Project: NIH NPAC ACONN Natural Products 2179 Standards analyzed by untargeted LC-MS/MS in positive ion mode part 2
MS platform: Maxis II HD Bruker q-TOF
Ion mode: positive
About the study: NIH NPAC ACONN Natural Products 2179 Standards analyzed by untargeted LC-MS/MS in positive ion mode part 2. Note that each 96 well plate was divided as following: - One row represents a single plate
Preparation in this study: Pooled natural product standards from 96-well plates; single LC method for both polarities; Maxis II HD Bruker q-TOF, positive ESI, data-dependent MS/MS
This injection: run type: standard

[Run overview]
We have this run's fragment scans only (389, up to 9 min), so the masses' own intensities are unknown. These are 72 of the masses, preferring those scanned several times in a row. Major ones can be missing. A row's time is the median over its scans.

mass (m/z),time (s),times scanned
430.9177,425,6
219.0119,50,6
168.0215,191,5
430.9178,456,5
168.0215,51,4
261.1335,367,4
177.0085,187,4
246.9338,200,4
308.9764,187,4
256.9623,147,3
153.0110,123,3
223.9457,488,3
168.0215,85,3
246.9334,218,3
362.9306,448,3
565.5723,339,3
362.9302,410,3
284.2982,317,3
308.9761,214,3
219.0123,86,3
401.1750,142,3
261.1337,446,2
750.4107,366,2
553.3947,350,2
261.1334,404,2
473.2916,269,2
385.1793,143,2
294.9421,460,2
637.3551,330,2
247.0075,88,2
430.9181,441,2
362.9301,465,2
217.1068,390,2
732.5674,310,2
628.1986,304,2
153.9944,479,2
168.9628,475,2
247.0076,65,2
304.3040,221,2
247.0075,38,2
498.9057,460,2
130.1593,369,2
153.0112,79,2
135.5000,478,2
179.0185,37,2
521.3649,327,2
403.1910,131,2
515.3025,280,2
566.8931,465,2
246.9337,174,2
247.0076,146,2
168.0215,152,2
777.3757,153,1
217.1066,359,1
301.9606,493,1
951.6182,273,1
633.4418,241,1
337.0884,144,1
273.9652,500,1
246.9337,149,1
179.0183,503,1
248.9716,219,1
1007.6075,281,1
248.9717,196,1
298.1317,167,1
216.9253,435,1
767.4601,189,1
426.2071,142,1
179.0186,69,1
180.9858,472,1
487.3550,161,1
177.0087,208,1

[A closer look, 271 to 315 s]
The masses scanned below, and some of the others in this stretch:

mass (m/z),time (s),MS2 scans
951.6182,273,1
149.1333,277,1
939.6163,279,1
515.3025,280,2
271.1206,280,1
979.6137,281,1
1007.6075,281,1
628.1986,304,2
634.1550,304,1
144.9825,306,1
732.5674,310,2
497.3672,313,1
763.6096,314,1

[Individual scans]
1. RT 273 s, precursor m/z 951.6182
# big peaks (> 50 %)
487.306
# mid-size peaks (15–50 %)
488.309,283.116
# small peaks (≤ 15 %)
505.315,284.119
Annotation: The ion is C54H88NaO12+. Estimated probability 0.94.

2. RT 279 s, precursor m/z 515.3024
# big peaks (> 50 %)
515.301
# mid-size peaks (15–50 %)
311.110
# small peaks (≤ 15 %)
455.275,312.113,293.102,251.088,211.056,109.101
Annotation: Likely formula C28H44O7 ([M+Na]+, ion C28H44NaO7+). Estimated probability 0.97.
Possible structures for C28H44O7 [M+Na]+ (probability):
  CC=C(C)C(=O)OC1C(O)C(C)OC(OC2(C)CCC3C(C4C(C)CCC42)C3(C)C)C1OC(C)=O: 0.10
  CC=C(C)C(=O)OC1C(OC(C)(CCC=C(C)C)C2CC=C(C)CC2)OC(C)C(O)C1OC(C)=O: 0.05
  not listed: 0.85

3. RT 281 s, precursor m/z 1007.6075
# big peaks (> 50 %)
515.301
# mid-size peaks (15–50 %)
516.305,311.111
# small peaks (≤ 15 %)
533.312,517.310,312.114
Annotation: Likely formula C28H44O7 ([2M+Na]+, ion C56H88NaO14+). Another ion of the same compound would help confirm this. Estimated probability 0.90.

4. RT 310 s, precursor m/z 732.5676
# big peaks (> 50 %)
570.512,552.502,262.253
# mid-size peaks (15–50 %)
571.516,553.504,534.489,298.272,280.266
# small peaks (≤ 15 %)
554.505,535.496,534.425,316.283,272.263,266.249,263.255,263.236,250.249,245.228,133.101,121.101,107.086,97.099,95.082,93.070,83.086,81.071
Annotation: Likely formula C40H77NO10 ([M+H]+, ion C40H78NO10+). Estimated probability 0.95. Class: Sphingolipids.

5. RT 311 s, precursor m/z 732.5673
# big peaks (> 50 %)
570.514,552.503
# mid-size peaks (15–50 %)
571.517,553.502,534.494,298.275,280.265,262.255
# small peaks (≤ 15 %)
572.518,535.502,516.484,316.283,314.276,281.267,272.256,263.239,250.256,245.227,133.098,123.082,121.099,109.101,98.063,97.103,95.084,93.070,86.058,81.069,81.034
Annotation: Likely formula C40H77NO10 ([M+H]+, ion C40H78NO10+). Estimated probability 0.96. Class: Sphingolipids.

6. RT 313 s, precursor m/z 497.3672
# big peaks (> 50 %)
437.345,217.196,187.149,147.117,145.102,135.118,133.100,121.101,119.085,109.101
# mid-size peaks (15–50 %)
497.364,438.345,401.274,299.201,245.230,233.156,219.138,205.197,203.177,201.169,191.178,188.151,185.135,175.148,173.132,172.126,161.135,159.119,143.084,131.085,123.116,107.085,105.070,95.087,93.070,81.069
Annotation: The ion is C32H49O4+. Estimated probability 0.97.

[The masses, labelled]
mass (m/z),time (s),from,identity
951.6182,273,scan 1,C54H88NaO12+
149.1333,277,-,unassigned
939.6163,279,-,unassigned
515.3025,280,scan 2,probably C28H44O7 [M+Na]+
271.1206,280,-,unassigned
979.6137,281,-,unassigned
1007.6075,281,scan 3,probably C28H44O7 [2M+Na]+
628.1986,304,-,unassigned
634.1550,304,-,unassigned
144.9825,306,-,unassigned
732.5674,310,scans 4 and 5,probably C40H77NO10 [M+H]+
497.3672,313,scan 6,C32H49O4+
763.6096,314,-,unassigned